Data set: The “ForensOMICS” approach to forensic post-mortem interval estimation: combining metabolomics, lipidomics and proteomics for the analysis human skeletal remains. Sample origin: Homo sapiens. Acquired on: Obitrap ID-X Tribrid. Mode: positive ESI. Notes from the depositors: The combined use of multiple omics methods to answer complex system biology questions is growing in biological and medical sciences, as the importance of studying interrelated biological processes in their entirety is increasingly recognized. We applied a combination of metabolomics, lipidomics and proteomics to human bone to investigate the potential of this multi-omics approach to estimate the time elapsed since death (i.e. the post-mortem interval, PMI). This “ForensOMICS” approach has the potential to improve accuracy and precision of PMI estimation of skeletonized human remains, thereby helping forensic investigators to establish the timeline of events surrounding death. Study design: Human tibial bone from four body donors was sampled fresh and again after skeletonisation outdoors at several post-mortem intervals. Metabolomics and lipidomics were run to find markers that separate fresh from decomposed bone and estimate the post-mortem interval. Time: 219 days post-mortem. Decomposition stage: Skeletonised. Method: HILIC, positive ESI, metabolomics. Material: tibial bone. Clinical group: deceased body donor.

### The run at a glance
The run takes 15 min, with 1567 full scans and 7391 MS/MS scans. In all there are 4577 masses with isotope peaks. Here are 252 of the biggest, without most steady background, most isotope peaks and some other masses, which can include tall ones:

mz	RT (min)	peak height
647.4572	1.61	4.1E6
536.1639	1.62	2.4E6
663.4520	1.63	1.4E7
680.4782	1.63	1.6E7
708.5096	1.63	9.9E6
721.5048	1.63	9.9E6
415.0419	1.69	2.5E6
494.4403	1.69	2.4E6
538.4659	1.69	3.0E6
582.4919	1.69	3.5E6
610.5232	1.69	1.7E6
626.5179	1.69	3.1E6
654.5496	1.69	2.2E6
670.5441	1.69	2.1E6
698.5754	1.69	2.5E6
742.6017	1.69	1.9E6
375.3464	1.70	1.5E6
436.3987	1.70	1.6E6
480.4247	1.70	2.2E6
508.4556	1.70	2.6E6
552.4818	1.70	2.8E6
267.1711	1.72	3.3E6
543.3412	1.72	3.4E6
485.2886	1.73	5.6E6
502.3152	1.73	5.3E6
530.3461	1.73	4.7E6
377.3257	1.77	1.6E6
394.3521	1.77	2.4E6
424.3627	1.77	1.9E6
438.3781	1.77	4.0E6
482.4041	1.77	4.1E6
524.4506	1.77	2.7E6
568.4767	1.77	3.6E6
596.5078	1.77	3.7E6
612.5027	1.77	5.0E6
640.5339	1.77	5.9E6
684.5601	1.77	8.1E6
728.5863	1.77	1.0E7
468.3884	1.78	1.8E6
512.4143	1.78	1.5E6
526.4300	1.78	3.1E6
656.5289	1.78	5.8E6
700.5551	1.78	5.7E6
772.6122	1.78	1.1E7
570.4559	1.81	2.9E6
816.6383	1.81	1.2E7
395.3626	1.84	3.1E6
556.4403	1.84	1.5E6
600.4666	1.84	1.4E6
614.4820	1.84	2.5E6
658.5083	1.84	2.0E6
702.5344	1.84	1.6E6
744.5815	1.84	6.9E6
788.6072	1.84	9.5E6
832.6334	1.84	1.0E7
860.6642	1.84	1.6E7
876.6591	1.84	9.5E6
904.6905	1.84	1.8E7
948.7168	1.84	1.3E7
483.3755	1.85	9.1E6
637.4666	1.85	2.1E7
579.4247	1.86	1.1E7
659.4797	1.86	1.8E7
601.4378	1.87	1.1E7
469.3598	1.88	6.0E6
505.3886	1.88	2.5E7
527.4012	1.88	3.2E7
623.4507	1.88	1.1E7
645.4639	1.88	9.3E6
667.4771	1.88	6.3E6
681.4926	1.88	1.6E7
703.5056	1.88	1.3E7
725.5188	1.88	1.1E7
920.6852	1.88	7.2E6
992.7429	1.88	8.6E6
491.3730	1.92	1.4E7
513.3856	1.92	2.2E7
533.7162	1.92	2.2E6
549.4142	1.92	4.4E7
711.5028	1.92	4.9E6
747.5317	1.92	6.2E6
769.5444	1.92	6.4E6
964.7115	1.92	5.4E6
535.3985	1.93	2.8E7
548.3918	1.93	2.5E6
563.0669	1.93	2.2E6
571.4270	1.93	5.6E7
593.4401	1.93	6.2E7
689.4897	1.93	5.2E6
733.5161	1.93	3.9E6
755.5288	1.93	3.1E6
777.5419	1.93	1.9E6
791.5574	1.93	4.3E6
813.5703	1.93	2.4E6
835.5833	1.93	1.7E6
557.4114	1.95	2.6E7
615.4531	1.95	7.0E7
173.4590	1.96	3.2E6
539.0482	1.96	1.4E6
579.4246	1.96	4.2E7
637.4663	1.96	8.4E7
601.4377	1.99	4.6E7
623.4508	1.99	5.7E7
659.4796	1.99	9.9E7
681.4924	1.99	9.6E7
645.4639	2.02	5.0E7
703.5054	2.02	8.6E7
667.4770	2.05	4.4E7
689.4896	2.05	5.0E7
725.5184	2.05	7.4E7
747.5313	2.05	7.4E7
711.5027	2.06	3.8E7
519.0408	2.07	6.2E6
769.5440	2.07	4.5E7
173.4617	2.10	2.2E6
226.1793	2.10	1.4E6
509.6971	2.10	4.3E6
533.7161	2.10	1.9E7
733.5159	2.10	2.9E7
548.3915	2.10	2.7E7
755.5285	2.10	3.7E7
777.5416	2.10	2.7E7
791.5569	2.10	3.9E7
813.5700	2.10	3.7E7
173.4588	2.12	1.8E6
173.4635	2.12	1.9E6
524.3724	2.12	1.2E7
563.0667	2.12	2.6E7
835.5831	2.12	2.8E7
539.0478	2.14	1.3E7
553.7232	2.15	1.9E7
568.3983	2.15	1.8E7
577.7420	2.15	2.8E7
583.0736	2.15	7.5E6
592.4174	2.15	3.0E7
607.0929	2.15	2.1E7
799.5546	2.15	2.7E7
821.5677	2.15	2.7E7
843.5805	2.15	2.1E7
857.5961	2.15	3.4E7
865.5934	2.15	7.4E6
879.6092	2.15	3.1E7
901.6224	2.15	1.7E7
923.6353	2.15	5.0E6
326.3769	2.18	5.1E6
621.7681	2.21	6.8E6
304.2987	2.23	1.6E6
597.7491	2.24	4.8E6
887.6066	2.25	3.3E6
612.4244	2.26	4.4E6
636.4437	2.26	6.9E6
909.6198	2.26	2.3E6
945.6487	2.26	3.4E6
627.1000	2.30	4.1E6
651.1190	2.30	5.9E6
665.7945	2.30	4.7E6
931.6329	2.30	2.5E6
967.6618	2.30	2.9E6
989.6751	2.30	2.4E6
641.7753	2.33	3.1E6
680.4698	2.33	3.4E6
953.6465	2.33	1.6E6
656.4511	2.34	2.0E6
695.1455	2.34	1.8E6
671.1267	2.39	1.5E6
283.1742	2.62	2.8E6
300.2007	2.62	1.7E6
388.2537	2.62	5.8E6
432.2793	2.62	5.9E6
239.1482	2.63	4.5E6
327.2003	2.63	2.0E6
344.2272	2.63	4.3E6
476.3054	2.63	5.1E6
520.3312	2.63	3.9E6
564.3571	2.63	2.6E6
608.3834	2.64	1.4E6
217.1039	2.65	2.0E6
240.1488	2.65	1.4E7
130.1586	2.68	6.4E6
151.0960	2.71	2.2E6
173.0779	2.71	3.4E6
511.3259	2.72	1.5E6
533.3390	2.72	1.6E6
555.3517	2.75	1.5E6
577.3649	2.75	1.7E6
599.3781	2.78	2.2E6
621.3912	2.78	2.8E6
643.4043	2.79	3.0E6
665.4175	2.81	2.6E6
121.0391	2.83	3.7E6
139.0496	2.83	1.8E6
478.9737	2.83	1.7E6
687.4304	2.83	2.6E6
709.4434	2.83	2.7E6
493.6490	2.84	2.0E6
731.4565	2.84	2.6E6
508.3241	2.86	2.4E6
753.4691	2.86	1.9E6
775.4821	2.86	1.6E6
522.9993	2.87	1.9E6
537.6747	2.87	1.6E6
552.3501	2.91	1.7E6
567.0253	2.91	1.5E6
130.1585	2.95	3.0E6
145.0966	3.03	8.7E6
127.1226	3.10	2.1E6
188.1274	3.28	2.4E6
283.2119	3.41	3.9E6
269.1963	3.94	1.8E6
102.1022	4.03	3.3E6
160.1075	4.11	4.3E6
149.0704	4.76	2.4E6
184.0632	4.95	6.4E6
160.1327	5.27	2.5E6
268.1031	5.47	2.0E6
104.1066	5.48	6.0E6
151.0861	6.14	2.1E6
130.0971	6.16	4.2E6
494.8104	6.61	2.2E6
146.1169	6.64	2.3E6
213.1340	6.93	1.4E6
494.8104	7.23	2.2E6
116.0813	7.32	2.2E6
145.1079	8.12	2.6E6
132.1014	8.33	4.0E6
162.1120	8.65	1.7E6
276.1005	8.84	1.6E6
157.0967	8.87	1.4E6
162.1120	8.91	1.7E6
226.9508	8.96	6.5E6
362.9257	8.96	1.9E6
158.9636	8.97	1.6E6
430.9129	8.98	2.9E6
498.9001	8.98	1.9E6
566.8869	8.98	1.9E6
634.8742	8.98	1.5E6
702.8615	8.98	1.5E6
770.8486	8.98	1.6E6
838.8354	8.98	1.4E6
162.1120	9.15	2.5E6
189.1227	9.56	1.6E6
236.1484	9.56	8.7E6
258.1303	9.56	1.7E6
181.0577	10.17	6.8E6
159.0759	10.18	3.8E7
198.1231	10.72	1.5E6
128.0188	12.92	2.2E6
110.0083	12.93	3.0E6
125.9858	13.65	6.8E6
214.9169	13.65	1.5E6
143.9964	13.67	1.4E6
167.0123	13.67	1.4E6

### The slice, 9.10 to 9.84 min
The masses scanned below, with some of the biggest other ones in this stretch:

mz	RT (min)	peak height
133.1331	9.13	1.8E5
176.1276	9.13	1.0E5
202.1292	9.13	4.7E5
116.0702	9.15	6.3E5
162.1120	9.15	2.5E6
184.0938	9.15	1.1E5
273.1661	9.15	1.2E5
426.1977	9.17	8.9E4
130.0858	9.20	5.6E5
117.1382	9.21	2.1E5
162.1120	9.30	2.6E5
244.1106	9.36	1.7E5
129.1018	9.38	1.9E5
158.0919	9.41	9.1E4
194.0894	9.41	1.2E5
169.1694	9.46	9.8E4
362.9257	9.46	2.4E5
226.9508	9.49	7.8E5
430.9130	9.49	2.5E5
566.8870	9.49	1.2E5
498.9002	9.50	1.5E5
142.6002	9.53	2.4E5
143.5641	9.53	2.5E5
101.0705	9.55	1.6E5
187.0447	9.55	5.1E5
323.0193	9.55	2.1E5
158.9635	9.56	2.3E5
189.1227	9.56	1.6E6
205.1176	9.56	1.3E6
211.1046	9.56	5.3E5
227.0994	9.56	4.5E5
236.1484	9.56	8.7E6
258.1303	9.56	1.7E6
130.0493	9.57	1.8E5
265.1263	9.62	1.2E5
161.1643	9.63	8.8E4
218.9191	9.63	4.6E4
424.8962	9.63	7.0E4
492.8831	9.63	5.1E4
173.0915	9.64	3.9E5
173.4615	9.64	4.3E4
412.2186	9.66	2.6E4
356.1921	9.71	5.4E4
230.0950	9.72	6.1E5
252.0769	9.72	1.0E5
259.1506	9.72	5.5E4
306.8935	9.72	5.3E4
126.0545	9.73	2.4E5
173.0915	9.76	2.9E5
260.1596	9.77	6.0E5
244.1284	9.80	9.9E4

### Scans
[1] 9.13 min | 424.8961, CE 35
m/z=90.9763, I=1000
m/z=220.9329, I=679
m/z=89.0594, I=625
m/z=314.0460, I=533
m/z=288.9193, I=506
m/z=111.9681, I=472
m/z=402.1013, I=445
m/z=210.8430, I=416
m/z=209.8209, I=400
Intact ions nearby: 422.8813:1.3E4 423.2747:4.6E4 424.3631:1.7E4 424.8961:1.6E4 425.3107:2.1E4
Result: Reads as inorganic or metal-containing ion. Confidence 0.65. The spectrum may be mixed.

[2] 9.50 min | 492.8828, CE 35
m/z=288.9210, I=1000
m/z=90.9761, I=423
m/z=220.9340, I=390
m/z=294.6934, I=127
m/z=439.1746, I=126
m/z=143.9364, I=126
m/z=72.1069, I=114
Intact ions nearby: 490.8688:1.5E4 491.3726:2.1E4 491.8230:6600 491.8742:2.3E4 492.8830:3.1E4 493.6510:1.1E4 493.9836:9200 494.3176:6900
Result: Reads as inorganic or metal-containing ion. Confidence 0.80.

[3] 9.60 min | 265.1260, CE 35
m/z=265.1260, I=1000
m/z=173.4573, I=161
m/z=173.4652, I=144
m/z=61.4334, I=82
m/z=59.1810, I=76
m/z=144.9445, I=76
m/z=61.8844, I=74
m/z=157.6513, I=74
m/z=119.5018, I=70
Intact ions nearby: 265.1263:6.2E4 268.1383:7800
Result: Ion formula probably C10H18N4NaO3+. This scan alone may not settle the call.

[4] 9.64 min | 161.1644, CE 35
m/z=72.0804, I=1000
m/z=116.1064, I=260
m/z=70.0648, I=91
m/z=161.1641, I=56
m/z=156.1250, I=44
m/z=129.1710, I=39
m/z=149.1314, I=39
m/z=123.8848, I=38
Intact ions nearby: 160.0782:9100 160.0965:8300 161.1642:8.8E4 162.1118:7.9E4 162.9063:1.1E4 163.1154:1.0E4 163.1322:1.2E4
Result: [M+H]+ of C8H20N2O; best candidate, uncertain: 2-[2-(dimethylamino)ethoxy]-N,N-dimethylethanamine, CN(C)CCOCCN(C)C. Confidence 0.66. Likely class: Organonitrogen compounds.
Possible structures for C8H20N2O [M+H]+ (probability): 66% 2-[2-(dimethylamino)ethoxy]-N,N-dimethylethanamine, CN(C)CCOCCN(C)C | 34% not listed
Annotated peaks: m/z 70.0648 C4H8N+ | m/z 72.0804 C4H10N+ | m/z 116.1064 C6H14NO+ | m/z 161.1641 C8H21N2O+ (precursor)

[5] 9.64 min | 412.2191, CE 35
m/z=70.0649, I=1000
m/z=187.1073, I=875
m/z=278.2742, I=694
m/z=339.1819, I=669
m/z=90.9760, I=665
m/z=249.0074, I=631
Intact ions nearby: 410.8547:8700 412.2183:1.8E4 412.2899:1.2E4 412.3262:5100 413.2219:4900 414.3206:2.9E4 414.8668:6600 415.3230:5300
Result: Ion formula probably C18H30N5O6+. This scan alone may not settle the call.

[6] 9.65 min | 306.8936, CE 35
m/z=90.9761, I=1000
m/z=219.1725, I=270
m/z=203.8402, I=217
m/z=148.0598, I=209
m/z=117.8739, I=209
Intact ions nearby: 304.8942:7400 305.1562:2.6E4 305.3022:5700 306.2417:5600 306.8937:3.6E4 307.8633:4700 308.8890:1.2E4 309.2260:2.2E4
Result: Reads as inorganic or metal-containing ion. Confidence 0.65.

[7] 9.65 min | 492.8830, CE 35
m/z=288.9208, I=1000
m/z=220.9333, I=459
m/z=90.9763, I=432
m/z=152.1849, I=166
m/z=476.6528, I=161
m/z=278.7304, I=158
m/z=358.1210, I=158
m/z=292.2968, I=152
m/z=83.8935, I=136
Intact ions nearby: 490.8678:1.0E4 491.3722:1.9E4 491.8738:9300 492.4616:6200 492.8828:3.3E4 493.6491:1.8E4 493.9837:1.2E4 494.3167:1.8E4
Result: Reads as inorganic or metal-containing ion. Confidence 0.80.

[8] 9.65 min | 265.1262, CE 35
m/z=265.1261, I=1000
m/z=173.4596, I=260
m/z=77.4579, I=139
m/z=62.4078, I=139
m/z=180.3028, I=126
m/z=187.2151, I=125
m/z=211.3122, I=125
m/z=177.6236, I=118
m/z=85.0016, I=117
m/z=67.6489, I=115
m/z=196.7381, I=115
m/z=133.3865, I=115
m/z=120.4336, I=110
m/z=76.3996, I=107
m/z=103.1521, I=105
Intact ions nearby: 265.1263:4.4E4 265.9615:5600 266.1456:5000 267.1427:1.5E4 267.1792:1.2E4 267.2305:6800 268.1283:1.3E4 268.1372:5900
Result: Ion formula probably C10H18N4NaO3+. This scan alone may not settle the call. Much of the strong signal is not assigned to this ion.

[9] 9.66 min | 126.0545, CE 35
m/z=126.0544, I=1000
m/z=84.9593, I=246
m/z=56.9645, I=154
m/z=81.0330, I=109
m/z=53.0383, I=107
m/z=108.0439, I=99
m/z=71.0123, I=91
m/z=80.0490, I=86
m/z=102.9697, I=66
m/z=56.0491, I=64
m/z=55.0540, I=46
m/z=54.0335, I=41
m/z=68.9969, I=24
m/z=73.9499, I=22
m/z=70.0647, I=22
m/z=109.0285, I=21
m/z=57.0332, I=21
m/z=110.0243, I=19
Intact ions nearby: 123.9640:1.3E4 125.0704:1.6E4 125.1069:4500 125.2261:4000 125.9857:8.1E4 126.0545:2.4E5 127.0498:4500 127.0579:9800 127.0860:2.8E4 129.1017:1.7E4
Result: Ion C6H8NO2+, likely [M+H]+ of C6H7NO2; structure open. Confidence 0.80.
Possible structures for C6H7NO2 [M+H]+ (probability): 9% 7-methyl-4H-1,4-oxazepin-5-one, CC1=CC(=O)NC=CO1 | 6% 2-methyl-4H-1,4-oxazepin-5-one, CC1=CNC(=O)C=CO1 | 4% Cc1occc(=O)c1N (in silico) | 3% 2-methyl-1,4-oxazepin-6-ol, CC1=CN=CC(O)=CO1 | 3% Cc1c(N)occc1=O (in silico) | 75% not listed
Annotated peaks: m/z 53.0383 C4H5+ | m/z 54.0335 C3H4N+ | m/z 55.0540 C4H7+ | m/z 56.0491 C3H6N+ | m/z 57.0332 C3H5O+ | m/z 68.9969 C3HO2+ | m/z 70.0647 C4H8N+ | m/z 71.0123 C3H3O2+ | m/z 80.0490 C5H6N+ | m/z 81.0330 C5H5O+ | m/z 108.0439 C6H6NO+ | m/z 109.0285 C6H5O2+ | m/z 126.0544 C6H8NO2+ (precursor)

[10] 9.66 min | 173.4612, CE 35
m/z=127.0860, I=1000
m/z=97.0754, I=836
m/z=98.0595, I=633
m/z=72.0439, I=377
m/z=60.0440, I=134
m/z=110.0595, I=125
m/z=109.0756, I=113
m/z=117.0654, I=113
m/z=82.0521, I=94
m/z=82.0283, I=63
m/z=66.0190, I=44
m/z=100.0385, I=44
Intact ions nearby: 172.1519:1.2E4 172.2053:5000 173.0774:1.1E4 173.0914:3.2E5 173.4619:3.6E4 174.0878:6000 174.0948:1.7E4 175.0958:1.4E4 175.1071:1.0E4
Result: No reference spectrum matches. No formula scored well. The spectrum may be mixed.

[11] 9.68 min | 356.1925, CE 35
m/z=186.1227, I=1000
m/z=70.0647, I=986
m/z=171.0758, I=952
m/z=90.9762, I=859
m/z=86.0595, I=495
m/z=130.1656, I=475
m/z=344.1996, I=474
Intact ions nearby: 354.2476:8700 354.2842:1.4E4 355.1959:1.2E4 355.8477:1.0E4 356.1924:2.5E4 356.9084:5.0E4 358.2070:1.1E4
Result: Ion formula probably C15H26N5O5+. This scan alone may not settle the call. Confidence 0.72.
Annotated peaks: m/z 70.0647 C4H8N+ | m/z 86.0595 C4H8NO+ | m/z 171.0758 C7H11N2O3+ | m/z 186.1227 C8H16N3O2+

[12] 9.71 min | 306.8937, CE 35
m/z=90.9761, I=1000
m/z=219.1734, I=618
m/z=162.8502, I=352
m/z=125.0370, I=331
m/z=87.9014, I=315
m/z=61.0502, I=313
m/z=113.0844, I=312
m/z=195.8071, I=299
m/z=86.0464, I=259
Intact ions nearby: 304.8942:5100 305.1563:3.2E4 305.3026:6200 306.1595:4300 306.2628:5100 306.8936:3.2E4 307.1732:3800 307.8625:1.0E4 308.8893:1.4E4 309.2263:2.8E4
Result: Reads as inorganic or metal-containing ion. This scan alone may not settle the call. Confidence 0.78.

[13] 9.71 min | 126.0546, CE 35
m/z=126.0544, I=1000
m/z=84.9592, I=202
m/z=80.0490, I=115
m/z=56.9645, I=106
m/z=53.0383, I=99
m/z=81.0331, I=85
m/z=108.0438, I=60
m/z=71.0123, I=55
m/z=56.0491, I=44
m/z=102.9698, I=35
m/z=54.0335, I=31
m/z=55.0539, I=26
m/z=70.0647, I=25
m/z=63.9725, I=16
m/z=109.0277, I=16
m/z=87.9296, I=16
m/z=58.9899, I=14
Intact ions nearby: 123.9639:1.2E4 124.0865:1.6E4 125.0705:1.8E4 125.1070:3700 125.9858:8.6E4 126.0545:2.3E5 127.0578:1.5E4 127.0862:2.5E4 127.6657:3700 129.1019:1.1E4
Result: Ion C6H8NO2+, likely [M+H]+ of C6H7NO2; structure open. Confidence 0.79.
Possible structures for C6H7NO2 [M+H]+ (probability): 9% 7-methyl-4H-1,4-oxazepin-5-one, CC1=CC(=O)NC=CO1 | 6% 2-methyl-4H-1,4-oxazepin-5-one, CC1=CNC(=O)C=CO1 | 4% Cc1occc(=O)c1N (in silico) | 3% 2-methyl-1,4-oxazepin-6-ol, CC1=CN=CC(O)=CO1 | 3% Cc1c(N)occc1=O (in silico) | 75% not listed
Annotated peaks: m/z 53.0383 C4H5+ | m/z 54.0335 C3H4N+ | m/z 55.0539 C4H7+ | m/z 56.0491 C3H6N+ | m/z 70.0647 C4H8N+ | m/z 71.0123 C3H3O2+ | m/z 80.0490 C5H6N+ | m/z 81.0331 C5H5O+ | m/z 108.0438 C6H6NO+ | m/z 109.0277 C6H5O2+ | m/z 126.0544 C6H8NO2+ (precursor)

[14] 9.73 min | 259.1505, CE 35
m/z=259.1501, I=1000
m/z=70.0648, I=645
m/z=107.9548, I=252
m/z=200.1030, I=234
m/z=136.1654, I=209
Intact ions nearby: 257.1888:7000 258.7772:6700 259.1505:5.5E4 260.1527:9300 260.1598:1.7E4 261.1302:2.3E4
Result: Ion formula probably C9H19N6O3+. This scan alone may not settle the call.

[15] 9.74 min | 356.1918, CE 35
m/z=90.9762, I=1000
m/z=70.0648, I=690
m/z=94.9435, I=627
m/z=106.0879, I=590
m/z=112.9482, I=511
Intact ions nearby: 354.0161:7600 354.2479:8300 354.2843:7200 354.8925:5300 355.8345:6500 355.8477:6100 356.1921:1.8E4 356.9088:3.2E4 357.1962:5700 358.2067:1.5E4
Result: Ion formula probably C15H26N5O5+. This scan alone may not settle the call. Much of the strong signal is not assigned to this ion.

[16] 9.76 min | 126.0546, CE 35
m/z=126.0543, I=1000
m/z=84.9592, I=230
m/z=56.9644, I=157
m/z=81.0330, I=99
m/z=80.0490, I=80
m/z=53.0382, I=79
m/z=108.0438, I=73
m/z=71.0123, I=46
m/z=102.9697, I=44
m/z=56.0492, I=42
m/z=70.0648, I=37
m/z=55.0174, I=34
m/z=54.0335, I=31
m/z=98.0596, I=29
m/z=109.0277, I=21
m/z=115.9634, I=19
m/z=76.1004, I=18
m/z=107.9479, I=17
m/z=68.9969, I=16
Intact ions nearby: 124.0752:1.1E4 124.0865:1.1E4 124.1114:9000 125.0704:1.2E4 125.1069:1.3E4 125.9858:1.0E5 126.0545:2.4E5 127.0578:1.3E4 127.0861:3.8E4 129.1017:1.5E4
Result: Ion C6H8NO2+, likely [M+H]+ of C6H7NO2; structure open. Confidence 0.80.
Possible structures for C6H7NO2 [M+H]+ (probability): 9% 7-methyl-4H-1,4-oxazepin-5-one, CC1=CC(=O)NC=CO1 | 6% 2-methyl-4H-1,4-oxazepin-5-one, CC1=CNC(=O)C=CO1 | 4% Cc1occc(=O)c1N (in silico) | 3% 2-methyl-1,4-oxazepin-6-ol, CC1=CN=CC(O)=CO1 | 3% Cc1c(N)occc1=O (in silico) | 75% not listed
Annotated peaks: m/z 53.0382 C4H5+ | m/z 54.0335 C3H4N+ | m/z 55.0174 C3H3O+ | m/z 56.0492 C3H6N+ | m/z 68.9969 C3HO2+ | m/z 70.0648 C4H8N+ | m/z 71.0123 C3H3O2+ | m/z 80.0490 C5H6N+ | m/z 81.0330 C5H5O+ | m/z 98.0596 C5H8NO+ | m/z 108.0438 C6H6NO+ | m/z 109.0277 C6H5O2+ | m/z 126.0543 C6H8NO2+ (precursor)

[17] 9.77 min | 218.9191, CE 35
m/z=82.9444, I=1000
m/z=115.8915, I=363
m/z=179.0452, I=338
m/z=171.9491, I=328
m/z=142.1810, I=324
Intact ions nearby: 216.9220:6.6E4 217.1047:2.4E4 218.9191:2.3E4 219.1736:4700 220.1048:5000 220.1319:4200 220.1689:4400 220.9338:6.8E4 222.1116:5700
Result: Reads as inorganic or metal-containing ion. Confidence 0.65.

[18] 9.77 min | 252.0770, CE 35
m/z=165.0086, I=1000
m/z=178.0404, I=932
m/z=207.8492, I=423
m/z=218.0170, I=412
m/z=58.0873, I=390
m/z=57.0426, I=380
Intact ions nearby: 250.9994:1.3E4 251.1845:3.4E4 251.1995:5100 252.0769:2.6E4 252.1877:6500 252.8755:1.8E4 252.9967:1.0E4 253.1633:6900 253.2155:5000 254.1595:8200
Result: Likely Ergothioneine, C[N+](C)(C)C(Cc1cnc([S-])[nH]1)C(=O)O (C9H15N3O2S, [M+Na]+). Confidence 0.72. Likely class: Carboxylic acids and derivatives. This ion alone may not settle the call.
Annotated peaks: m/z 165.0086 C5H6N2NaOS+ | m/z 178.0404 C6H9N3NaS+

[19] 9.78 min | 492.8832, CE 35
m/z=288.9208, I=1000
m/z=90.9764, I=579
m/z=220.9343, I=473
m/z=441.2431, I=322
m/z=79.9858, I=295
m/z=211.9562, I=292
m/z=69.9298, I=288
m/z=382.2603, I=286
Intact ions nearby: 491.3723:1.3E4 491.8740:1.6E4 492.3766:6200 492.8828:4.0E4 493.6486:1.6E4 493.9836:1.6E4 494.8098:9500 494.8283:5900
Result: Reads as inorganic or metal-containing ion. Confidence 0.80.

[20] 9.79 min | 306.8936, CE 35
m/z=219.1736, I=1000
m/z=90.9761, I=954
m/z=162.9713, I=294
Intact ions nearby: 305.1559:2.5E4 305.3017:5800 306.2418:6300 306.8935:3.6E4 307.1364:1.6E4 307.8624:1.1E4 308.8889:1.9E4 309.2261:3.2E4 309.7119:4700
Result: Reads as inorganic or metal-containing ion. This scan alone may not settle the call. Confidence 0.78.

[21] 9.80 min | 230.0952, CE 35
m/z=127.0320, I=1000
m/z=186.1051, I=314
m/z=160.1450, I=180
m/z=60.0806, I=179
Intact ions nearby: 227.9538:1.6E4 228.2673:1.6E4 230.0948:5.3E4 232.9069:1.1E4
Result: Appears at about the same time as scan 18, and together they fit one molecule, C9H15N3O2S, as [M+Na]+ there and [M+H]+ here. So this ion is probably C9H16N3O2S+.
Annotated peaks: m/z 60.0806 C3H10N+ | m/z 127.0320 C5H7N2S+ | m/z 186.1051 C8H16N3S+

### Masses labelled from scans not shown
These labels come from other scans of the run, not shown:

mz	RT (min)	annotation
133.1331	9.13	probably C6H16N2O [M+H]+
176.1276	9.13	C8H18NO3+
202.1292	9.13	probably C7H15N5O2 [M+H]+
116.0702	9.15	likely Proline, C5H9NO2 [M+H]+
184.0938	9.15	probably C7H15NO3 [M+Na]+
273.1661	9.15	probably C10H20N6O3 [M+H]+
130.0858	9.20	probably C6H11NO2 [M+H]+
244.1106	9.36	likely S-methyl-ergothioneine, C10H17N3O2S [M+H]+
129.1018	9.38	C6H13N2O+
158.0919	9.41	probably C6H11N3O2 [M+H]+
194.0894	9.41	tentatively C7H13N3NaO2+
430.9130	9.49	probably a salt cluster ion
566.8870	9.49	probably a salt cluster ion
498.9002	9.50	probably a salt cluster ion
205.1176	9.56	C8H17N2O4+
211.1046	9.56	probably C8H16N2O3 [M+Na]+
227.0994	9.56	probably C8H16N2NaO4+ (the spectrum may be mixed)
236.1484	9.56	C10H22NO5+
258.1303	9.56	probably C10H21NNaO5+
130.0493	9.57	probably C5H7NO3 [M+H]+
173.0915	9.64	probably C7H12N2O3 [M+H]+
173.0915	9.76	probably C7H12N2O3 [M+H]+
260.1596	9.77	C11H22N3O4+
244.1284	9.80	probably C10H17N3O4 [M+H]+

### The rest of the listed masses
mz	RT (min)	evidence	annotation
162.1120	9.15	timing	probably [M+H]+ of the molecule that gives 184.0938 (C7H15NO3)
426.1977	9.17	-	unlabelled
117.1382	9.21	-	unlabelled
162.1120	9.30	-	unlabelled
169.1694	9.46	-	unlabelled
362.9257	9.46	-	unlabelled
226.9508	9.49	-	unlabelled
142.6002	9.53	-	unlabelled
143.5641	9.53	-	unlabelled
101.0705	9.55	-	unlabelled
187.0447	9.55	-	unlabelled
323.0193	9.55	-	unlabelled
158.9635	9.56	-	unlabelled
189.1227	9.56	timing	probably [M+H]+ of the molecule that gives 211.1046 (C8H16N2O3)
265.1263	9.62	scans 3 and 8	tentatively C10H18N4NaO3+
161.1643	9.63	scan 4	tentatively 2-[2-(dimethylamino)ethoxy]-N,N-dimethylethanamine, C8H20N2O [M+H]+, usually a lab contaminant
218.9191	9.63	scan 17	probably an inorganic or metal-containing ion
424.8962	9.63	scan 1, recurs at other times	probably an inorganic or metal-containing ion (perhaps background, or a peak's tail)
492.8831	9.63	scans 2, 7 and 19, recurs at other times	probably an inorganic or metal-containing ion (perhaps background, or a peak's tail)
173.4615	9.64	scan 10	unlabelled
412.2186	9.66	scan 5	tentatively C18H30N5O6+
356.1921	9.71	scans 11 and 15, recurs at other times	tentatively C15H26N5O5+ (perhaps background, or a peak's tail)
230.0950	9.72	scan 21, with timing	probably [M+H]+ of the molecule that gives 252.0769 (likely Ergothioneine)
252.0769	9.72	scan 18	likely Ergothioneine, C9H15N3O2S [M+Na]+
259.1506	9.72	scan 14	tentatively C9H19N6O3+
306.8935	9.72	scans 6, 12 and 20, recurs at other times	probably an inorganic or metal-containing ion (perhaps background, or a peak's tail)
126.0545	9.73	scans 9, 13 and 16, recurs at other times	probably C6H7NO2 [M+H]+ (perhaps background, or a peak's tail)

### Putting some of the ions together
- At 9.15 min, 2 masses probably come from one molecule, C7H15NO3: 184.0938 [M+Na]+ and 162.1120 [M+H]+.
- At 9.56 min, 2 masses probably come from one molecule, C8H16N2O3: 211.1046 [M+Na]+ and 189.1227 [M+H]+.
- At 9.72 min, 2 masses probably come from one molecule, likely Ergothioneine (C9H15N3O2S): 252.0769 [M+Na]+ and 230.0950 [M+H]+.